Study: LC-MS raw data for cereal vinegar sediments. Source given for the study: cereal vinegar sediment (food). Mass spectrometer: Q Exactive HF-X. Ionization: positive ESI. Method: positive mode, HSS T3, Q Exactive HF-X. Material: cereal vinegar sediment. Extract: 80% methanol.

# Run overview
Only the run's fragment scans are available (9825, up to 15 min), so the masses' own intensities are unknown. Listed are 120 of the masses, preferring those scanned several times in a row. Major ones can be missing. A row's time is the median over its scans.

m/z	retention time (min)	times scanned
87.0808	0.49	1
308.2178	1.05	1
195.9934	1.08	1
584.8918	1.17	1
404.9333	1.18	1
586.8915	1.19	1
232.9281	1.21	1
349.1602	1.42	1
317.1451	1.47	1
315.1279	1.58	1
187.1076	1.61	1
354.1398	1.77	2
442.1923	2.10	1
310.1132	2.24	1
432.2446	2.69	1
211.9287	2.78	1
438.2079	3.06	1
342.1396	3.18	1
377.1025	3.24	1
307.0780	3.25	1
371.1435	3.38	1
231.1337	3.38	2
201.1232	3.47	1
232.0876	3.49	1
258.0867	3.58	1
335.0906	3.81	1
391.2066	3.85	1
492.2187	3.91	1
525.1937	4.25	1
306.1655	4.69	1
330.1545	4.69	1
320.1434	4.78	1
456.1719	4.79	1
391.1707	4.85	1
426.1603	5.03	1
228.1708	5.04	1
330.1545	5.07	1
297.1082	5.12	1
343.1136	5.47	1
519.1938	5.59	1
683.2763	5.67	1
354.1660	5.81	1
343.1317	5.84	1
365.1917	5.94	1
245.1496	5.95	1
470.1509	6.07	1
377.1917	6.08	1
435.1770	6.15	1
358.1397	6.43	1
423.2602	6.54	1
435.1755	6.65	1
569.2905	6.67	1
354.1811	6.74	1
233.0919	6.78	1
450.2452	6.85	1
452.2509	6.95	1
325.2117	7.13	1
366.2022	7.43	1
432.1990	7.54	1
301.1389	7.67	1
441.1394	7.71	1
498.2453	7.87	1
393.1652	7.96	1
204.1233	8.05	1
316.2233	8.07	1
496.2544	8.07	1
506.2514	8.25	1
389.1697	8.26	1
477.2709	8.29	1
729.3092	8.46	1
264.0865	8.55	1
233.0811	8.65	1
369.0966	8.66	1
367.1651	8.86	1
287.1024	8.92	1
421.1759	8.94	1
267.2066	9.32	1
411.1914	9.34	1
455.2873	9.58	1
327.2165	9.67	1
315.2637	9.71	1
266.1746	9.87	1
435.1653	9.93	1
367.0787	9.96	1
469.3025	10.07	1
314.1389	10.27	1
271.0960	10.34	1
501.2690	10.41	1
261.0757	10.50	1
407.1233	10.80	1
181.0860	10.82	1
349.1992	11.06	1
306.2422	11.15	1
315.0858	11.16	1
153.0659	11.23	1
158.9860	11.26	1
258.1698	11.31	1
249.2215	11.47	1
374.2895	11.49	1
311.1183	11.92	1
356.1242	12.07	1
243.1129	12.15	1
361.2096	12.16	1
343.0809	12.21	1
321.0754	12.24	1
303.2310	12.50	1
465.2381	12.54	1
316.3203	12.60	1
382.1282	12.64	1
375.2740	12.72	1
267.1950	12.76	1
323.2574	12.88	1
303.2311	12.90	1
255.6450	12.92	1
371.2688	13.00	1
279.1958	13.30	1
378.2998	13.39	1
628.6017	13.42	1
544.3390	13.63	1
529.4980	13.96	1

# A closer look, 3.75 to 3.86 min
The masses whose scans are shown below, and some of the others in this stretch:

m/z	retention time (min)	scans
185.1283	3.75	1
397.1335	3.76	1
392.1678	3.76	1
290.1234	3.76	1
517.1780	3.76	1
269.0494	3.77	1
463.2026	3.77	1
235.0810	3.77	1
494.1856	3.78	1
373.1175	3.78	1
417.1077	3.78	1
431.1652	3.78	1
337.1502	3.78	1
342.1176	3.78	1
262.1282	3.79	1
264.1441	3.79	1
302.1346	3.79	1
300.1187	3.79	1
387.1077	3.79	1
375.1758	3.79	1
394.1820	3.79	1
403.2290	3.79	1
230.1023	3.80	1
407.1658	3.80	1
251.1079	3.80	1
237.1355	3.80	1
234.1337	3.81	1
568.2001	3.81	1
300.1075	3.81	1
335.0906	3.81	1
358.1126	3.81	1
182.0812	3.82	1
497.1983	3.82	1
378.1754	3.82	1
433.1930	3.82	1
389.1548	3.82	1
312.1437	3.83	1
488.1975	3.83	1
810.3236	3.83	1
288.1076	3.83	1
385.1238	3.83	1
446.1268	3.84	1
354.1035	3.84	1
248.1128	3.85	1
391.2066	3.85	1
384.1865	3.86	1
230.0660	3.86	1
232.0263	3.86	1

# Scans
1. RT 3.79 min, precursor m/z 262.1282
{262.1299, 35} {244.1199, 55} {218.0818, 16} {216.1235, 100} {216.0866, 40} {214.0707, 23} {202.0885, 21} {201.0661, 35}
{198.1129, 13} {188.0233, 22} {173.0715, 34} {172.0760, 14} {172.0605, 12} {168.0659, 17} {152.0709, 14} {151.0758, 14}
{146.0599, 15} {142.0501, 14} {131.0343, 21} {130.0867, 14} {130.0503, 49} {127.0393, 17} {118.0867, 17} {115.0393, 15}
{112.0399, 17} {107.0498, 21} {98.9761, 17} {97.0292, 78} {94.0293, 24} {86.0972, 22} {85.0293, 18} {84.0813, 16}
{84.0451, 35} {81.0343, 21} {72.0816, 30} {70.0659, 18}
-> Composition C11H20NO6+; not identified further. Confidence 0.96. Class: Carboxylic acids and derivatives.
Peak assignments:
- 262.1299 C11H20NO6+ precursor
- 244.1199 C11H18NO5+
- 216.1235 C10H18NO4+
- 216.0866 C9H14NO5+
- 198.1129 C10H16NO3+
- 172.0760 C11H10NO+
- 172.0605 C7H10NO4+
- 168.0659 C8H10NO3+
- 152.0709 C8H10NO2+
- 151.0758 C9H11O2+
- 146.0599 C9H8NO+
- 142.0501 C6H8NO3+
- 131.0343 C5H7O4+
- 130.0867 C6H12NO2+
- 130.0503 C5H8NO3+
- 127.0393 C6H7O3+
- 118.0867 C5H12NO2+
- 115.0393 C5H7O3+
- 112.0399 C5H6NO2+
- 107.0498 C7H7O+
- 97.0292 C5H5O2+
- 94.0293 C5H4NO+
- 86.0972 C5H12N+
- 85.0293 C4H5O2+
- 84.0813 C5H10N+
- 84.0451 C4H6NO+
- 81.0343 C5H5O+
- 72.0816 C4H10N+
- 70.0659 C4H8N+

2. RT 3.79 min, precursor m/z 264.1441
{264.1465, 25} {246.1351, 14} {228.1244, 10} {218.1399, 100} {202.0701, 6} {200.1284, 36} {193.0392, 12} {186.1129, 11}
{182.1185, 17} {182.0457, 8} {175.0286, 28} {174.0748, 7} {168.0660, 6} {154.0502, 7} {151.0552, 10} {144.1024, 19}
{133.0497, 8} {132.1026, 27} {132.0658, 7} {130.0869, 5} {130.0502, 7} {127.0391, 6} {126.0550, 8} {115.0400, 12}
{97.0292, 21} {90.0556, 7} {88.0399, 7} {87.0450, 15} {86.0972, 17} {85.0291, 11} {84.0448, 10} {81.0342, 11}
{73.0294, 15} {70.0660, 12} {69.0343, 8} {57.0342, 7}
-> Likely formula C11H21NO6 ([M+H]+, ion C11H22NO6+). Confidence 0.94.
Peak assignments:
- 264.1465 C11H22NO6+ precursor
- 246.1351 C11H20NO5+
- 228.1244 C11H18NO4+
- 218.1399 C10H20NO4+
- 200.1284 C10H18NO3+
- 186.1129 C9H16NO3+
- 182.1185 C10H16NO2+
- 168.0660 C8H10NO3+
- 144.1024 C7H14NO2+
- 133.0497 C5H9O4+
- 132.1026 C6H14NO2+
- 132.0658 C5H10NO3+
- 130.0869 C6H12NO2+
- 130.0502 C5H8NO3+
- 127.0391 C6H7O3+
- 126.0550 C6H8NO2+
- 115.0400 C5H7O3+
- 97.0292 C5H5O2+
- 90.0556 C3H8NO2+
- 88.0399 C3H6NO2+
- 87.0450 C4H7O2+
- 86.0972 C5H12N+
- 85.0291 C4H5O2+
- 84.0448 C4H6NO+
- 81.0342 C5H5O+
- 73.0294 C3H5O2+
- 70.0660 C4H8N+
- 69.0343 C4H5O+
- 57.0342 C3H5O+
Candidates for C11H21NO6 [M+H]+, with the chance of each:
- CC(C)CC(NCC(=O)C(O)C(O)CO)C(=O)O: 0.27
- none of these: 0.73

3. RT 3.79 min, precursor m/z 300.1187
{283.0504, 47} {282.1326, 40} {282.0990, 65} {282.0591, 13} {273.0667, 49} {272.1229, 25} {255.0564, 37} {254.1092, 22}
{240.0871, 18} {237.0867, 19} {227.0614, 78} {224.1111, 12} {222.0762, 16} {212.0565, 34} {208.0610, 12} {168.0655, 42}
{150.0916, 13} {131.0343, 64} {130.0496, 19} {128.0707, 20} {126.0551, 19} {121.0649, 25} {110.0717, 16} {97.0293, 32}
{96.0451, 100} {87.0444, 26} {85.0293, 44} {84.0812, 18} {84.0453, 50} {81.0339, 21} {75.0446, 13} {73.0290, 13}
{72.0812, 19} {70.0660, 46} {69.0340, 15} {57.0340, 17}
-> Fragments with one fitting formula: 110.0717 C5H8N3+, 97.0293 C5H5O2+, 96.0451 C5H6NO+, 87.0444 C4H7O2+, 85.0293 C4H5O2+, 84.0812 C5H10N+, 84.0453 C4H6NO+, 81.0339 C5H5O+, 75.0446 C3H7O2+, 73.0290 C3H5O2+, 72.0812 C4H10N+, 70.0660 C4H8N+, 69.0340 C4H5O+, 57.0340 C3H5O+. Possible markers: 110.0717 (histidine immonium), 84.0812 (lysine or pipecolate immonium), 84.0453 (glutamate or glutamine fragment). Formula: undetermined. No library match.

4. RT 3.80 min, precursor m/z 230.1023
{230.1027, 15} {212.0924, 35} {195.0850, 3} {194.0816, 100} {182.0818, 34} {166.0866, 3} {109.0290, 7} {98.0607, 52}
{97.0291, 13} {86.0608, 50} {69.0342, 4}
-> Composition C10H16NO5+; not identified further. Confidence 1.00.
Peak assignments:
- 230.1027 C10H16NO5+ precursor
- 212.0924 C10H14NO4+
- 194.0816 C10H12NO3+
- 182.0818 C9H12NO3+
- 109.0290 C6H5O2+
- 98.0607 C5H8NO+
- 97.0291 C5H5O2+
- 86.0608 C4H8NO+

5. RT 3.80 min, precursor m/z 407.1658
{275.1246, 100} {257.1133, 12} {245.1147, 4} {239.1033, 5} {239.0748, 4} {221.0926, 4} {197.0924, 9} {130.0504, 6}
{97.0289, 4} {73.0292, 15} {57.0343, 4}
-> Likely formula C16H26N2O10 ([M+H]+, ion C16H27N2O10+). Confidence 0.98.
Peak assignments:
- 275.1246 C11H19N2O6+
- 257.1133 C11H17N2O5+
- 245.1147 C10H17N2O5+
- 239.1033 C11H15N2O4+
- 197.0924 C9H13N2O3+
- 130.0504 C5H8NO3+
- 73.0292 C3H5O2+
- 57.0343 C3H5O+

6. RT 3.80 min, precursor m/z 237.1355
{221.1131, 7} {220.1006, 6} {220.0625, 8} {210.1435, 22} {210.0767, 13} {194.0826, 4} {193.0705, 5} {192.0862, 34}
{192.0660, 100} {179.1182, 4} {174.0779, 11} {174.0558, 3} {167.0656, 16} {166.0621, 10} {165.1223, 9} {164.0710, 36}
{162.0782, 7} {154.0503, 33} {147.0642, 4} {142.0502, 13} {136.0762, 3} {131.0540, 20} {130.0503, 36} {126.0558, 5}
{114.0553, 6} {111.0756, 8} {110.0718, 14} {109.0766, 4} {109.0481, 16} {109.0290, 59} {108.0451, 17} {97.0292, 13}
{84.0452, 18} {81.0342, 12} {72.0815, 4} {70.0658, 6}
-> Ion formula probably C11H17N4O2+. This scan alone may not settle the call.

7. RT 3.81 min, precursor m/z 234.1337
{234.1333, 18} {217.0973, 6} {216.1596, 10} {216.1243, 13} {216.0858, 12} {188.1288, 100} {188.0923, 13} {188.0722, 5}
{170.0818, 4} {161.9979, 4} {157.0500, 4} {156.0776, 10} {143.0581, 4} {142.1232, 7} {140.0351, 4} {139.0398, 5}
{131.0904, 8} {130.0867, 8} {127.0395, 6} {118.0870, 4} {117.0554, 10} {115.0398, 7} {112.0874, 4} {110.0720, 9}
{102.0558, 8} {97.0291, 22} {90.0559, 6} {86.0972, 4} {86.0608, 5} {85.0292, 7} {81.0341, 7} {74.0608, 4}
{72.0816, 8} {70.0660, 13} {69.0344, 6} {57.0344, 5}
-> Composition C10H20NO5+; not identified further. Confidence 1.00. Class: Carboxylic acids and derivatives.
Peak assignments:
- 234.1333 C10H20NO5+ precursor
- 216.1243 C10H18NO4+
- 188.1288 C9H18NO3+
- 188.0923 C8H14NO4+
- 170.0818 C8H12NO3+
- 157.0500 C7H9O4+
- 142.1232 C8H16NO+
- 139.0398 C7H7O3+
- 130.0867 C6H12NO2+
- 127.0395 C6H7O3+
- 118.0870 C5H12NO2+
- 117.0554 C5H9O3+
- 115.0398 C5H7O3+
- 102.0558 C4H8NO2+
- 97.0291 C5H5O2+
- 90.0559 C3H8NO2+
- 86.0972 C5H12N+
- 86.0608 C4H8NO+
- 85.0292 C4H5O2+
- 81.0341 C5H5O+
- 74.0608 C3H8NO+
- 72.0816 C4H10N+
- 70.0660 C4H8N+
- 69.0344 C4H5O+
- 57.0344 C3H5O+

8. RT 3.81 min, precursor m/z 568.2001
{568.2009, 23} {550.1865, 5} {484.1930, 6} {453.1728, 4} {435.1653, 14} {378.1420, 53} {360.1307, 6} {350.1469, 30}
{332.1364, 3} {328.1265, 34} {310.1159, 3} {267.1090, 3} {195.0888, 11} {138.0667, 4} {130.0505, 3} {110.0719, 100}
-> Fragments with one fitting formula: 110.0719 C5H8N3+. Possible markers: 110.0719 (histidine immonium). Formula candidates: C21H34N3O15+ 0.11. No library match.

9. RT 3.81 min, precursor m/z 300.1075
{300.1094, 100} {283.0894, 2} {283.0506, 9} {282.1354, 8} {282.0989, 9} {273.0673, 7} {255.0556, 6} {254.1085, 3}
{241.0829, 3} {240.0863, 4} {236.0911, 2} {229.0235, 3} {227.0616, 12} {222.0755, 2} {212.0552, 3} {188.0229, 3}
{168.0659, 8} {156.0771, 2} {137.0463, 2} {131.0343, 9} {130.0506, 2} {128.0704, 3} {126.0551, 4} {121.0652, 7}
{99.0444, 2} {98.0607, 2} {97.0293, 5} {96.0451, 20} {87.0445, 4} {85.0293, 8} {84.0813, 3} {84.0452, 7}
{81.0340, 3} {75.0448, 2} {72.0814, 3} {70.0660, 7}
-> Composition C13H18NO7+; not identified further. Confidence 1.00.
Peak assignments:
- 300.1094 C13H18NO7+ precursor
- 282.0989 C13H16NO6+
- 229.0235 C8H7NO7+•
- 168.0659 C8H10NO3+
- 131.0343 C5H7O4+
- 130.0506 C5H8NO3+
- 128.0704 C6H10NO2+
- 126.0551 C6H8NO2+
- 121.0652 C8H9O+
- 99.0444 C5H7O2+
- 98.0607 C5H8NO+
- 97.0293 C5H5O2+
- 96.0451 C5H6NO+
- 87.0445 C4H7O2+
- 85.0293 C4H5O2+
- 84.0813 C5H10N+
- 84.0452 C4H6NO+
- 81.0340 C5H5O+
- 75.0448 C3H7O2+
- 72.0814 C4H10N+
- 70.0660 C4H8N+

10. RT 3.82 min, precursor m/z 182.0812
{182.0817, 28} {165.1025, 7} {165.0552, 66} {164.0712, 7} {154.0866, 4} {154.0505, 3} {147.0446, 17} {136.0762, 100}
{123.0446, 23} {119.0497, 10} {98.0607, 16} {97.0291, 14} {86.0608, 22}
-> C9H11NO3, [M+H]+: Tyrosine or an isomer (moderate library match). NC(Cc1ccc(O)cc1)C(=O)O.
Peak assignments:
- 182.0817 C9H12NO3+ precursor
- 165.0552 C9H9O3+
- 147.0446 C9H7O2+
- 136.0762 C8H10NO+
- 123.0446 C7H7O2+
- 119.0497 C8H7O+

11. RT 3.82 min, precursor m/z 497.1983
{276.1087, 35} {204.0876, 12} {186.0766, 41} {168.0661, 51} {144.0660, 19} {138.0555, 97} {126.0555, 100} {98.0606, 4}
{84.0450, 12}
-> Neutral formula C19H32N2O13 ([M+H]+); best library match (NAG)(NAM)-None, SMILES CC(=O)NC1C(OC2C(CO)OC(O)C(NC(C)=O)C2OC(C)C(=O)O)OC(CO)C(O)C1O.
Peak assignments:
- 276.1087 C11H18NO7+
- 204.0876 C8H14NO5+ HexNAc oxonium
- 186.0766 C8H12NO4+
- 168.0661 C8H10NO3+
- 144.0660 C6H10NO3+
- 138.0555 C7H8NO2+
- 126.0555 C6H8NO2+
- 98.0606 C5H8NO+
- 84.0450 C4H6NO+

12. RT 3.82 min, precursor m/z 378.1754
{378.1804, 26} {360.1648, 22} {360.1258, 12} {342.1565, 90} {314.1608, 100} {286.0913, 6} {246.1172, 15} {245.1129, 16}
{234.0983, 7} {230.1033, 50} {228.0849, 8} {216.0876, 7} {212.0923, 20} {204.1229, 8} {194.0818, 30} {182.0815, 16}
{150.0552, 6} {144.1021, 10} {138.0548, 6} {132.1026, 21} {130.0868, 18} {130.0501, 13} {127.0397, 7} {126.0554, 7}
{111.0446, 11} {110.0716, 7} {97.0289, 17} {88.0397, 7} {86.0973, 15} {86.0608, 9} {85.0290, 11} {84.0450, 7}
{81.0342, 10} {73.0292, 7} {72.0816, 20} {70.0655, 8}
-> Ion formula probably C16H28NO9+. Confidence 0.72.
Peak assignments:
- 378.1804 C16H28NO9+ precursor
- 342.1565 C16H24NO7+
- 314.1608 C15H24NO6+
- 234.0983 C9H16NO6+
- 230.1033 C10H16NO5+
- 216.0876 C9H14NO5+
- 212.0923 C10H14NO4+
- 194.0818 C10H12NO3+
- 182.0815 C9H12NO3+
- 150.0552 C8H8NO2+
- 144.1021 C7H14NO2+
- 138.0548 C7H8NO2+
- 132.1026 C6H14NO2+
- 130.0868 C6H12NO2+
- 130.0501 C5H8NO3+
- 127.0397 C6H7O3+
- 126.0554 C6H8NO2+
- 111.0446 C6H7O2+
- 97.0289 C5H5O2+
- 88.0397 C3H6NO2+
- 86.0973 C5H12N+
- 86.0608 C4H8NO+
- 85.0290 C4H5O2+
- 84.0450 C4H6NO+
- 81.0342 C5H5O+
- 73.0292 C3H5O2+
- 72.0816 C4H10N+
- 70.0655 C4H8N+

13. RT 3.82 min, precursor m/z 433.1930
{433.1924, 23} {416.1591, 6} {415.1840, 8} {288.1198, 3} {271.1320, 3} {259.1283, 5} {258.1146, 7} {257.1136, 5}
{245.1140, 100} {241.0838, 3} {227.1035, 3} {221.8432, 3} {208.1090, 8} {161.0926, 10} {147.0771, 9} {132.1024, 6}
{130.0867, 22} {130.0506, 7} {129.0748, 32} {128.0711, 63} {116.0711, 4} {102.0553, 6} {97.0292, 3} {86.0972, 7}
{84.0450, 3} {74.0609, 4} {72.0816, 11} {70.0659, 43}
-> Formula candidates: C17H29N4O9+ 0.60. If right, neutral C17H28N4O9, [M+H]+. If C17H29N4O9+: fragments: 415.1840 C17H27N4O8+, 258.1146 C15H16NO3+, 257.1136 C11H17N2O5+, 245.1140 C10H17N2O5+, 208.1090 C10H14N3O2+, 161.0926 C6H13N2O3+, 147.0771 C5H11N2O3+, 132.1024 C6H14NO2+, 130.0867 C6H12NO2+, 130.0506 C5H8NO3+, 128.0711 C6H10NO2+, 102.0553 C4H8NO2+, 86.0972 C5H12N+, 72.0816 C4H10N+, 70.0659 C4H8N+. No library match.

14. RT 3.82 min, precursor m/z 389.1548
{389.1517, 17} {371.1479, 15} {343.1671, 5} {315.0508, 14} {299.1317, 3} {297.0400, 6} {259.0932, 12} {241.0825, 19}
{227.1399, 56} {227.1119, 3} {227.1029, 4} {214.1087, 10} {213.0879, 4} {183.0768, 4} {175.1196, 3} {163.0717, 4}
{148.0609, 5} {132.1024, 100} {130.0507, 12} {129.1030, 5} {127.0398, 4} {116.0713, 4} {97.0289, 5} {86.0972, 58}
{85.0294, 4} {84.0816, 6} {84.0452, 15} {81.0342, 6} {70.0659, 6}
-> Ion formula probably C16H25N2O9+. Confidence 0.72.
Peak assignments:
- 371.1479 C16H23N2O8+
- 259.0932 C10H15N2O6+
- 241.0825 C10H13N2O5+
- 227.1399 C11H19N2O3+
- 214.1087 C10H16NO4+
- 183.0768 C8H11N2O3+
- 148.0609 C5H10NO4+
- 132.1024 C6H14NO2+
- 130.0507 C5H8NO3+
- 129.1030 C6H13N2O+
- 97.0289 C5H5O2+
- 86.0972 C5H12N+
- 84.0816 C5H10N+
- 84.0452 C4H6NO+
- 81.0342 C5H5O+
- 70.0659 C4H8N+

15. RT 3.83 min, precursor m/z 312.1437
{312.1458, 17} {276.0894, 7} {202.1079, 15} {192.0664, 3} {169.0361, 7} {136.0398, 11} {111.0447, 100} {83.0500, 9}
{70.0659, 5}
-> Likely formula C15H21NO6 ([M+H]+, ion C15H22NO6+). Confidence 0.84.
Peak assignments:
- 312.1458 C15H22NO6+ precursor
- 202.1079 C9H16NO4+
- 136.0398 C7H6NO2+
- 111.0447 C6H7O2+
- 83.0500 C5H7O+
- 70.0659 C4H8N+

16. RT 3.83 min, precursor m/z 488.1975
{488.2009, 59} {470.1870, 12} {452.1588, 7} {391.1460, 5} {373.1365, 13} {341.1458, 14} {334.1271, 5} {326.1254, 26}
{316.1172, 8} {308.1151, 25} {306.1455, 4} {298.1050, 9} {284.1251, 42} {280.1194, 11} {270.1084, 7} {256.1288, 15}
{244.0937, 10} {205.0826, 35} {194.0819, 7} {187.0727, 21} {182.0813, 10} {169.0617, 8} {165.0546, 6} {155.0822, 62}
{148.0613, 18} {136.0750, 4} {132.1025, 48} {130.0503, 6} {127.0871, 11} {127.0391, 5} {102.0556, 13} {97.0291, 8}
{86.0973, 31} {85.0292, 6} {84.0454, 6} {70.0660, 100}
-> Ion formula probably C19H30N5O10+. Confidence 0.53.
Peak assignments:
- 488.2009 C19H30N5O10+ precursor
- 373.1365 C14H21N4O8+
- 306.1455 C15H20N3O4+
- 298.1050 C12H16N3O6+
- 284.1251 C12H18N3O5+
- 280.1194 C14H18NO5+
- 244.0937 C9H14N3O5+
- 205.0826 C7H13N2O5+
- 194.0819 C10H12NO3+
- 187.0727 C7H11N2O4+
- 182.0813 C9H12NO3+
- 169.0617 C7H9N2O3+
- 165.0546 C9H9O3+
- 155.0822 C7H11N2O2+
- 148.0613 C5H10NO4+
- 132.1025 C6H14NO2+
- 130.0503 C5H8NO3+
- 127.0871 C6H11N2O+
- 127.0391 C6H7O3+
- 102.0556 C4H8NO2+
- 97.0291 C5H5O2+
- 86.0973 C5H12N+
- 85.0292 C4H5O2+
- 84.0454 C4H6NO+
- 70.0660 C4H8N+

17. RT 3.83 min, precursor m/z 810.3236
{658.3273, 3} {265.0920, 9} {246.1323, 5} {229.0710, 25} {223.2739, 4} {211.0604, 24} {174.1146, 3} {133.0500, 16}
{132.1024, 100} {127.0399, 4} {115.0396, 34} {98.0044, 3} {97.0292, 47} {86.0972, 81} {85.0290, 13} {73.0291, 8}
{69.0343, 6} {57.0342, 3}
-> Fragments with one fitting formula: 132.1024 C6H14NO2+, 115.0396 C5H7O3+, 97.0292 C5H5O2+, 86.0972 C5H12N+, 85.0290 C4H5O2+, 73.0291 C3H5O2+, 69.0343 C4H5O+. Possible markers: 86.0972 (leucine or isoleucine immonium). Formula: undetermined. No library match.

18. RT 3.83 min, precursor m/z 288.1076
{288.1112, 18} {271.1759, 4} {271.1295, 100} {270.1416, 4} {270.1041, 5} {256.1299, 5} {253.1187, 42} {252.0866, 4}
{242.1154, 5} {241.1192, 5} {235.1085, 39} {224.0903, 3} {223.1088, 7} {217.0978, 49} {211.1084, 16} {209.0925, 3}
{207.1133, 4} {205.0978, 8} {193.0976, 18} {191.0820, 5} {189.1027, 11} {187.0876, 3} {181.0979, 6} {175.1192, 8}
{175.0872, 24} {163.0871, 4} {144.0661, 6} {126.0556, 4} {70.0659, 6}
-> Fragments with one fitting formula: 144.0661 C6H10NO3+, 70.0659 C4H8N+. Formula: undetermined. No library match.

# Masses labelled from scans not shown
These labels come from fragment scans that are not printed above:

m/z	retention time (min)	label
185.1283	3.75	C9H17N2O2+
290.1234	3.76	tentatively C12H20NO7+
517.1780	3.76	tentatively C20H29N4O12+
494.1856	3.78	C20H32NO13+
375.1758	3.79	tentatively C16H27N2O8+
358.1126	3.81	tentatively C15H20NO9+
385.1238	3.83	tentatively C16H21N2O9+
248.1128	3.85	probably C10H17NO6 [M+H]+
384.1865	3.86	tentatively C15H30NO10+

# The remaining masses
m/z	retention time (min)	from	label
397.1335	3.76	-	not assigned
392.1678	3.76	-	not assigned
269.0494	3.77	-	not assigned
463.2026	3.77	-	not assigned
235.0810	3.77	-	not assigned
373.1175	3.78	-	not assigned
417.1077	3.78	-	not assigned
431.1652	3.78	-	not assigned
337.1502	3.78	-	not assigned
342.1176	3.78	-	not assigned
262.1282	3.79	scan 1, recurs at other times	C11H20NO6+ (perhaps background, or a peak's tail)
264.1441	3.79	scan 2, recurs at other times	probably C11H21NO6 [M+H]+ (perhaps background, or a peak's tail)
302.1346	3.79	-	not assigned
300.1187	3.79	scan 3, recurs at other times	not assigned (perhaps background, or a peak's tail)
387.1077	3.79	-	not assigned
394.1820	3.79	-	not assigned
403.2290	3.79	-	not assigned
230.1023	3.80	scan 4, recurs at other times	C10H16NO5+ (perhaps background, or a peak's tail)
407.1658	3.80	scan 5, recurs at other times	probably C16H26N2O10 [M+H]+ (perhaps background, or a peak's tail)
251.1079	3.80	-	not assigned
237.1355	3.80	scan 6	tentatively C11H17N4O2+
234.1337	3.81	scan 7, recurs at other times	C10H20NO5+ (perhaps background, or a peak's tail)
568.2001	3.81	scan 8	not assigned
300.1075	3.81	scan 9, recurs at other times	C13H18NO7+ (perhaps background, or a peak's tail)
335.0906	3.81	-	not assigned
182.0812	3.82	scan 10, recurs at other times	tentatively Tyrosine or an isomer, C9H11NO3 [M+H]+ (perhaps background, or a peak's tail)
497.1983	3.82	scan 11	putatively (NAG)(NAM)-None, C19H32N2O13 [M+H]+
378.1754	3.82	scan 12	tentatively C16H28NO9+
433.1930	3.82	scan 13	not assigned
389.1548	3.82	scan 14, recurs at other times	tentatively C16H25N2O9+ (perhaps background, or a peak's tail)
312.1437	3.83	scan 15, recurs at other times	probably C15H21NO6 [M+H]+ (perhaps background, or a peak's tail)
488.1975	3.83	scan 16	tentatively C19H30N5O10+
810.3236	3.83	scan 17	not assigned
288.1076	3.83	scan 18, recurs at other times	not assigned (perhaps background, or a peak's tail)
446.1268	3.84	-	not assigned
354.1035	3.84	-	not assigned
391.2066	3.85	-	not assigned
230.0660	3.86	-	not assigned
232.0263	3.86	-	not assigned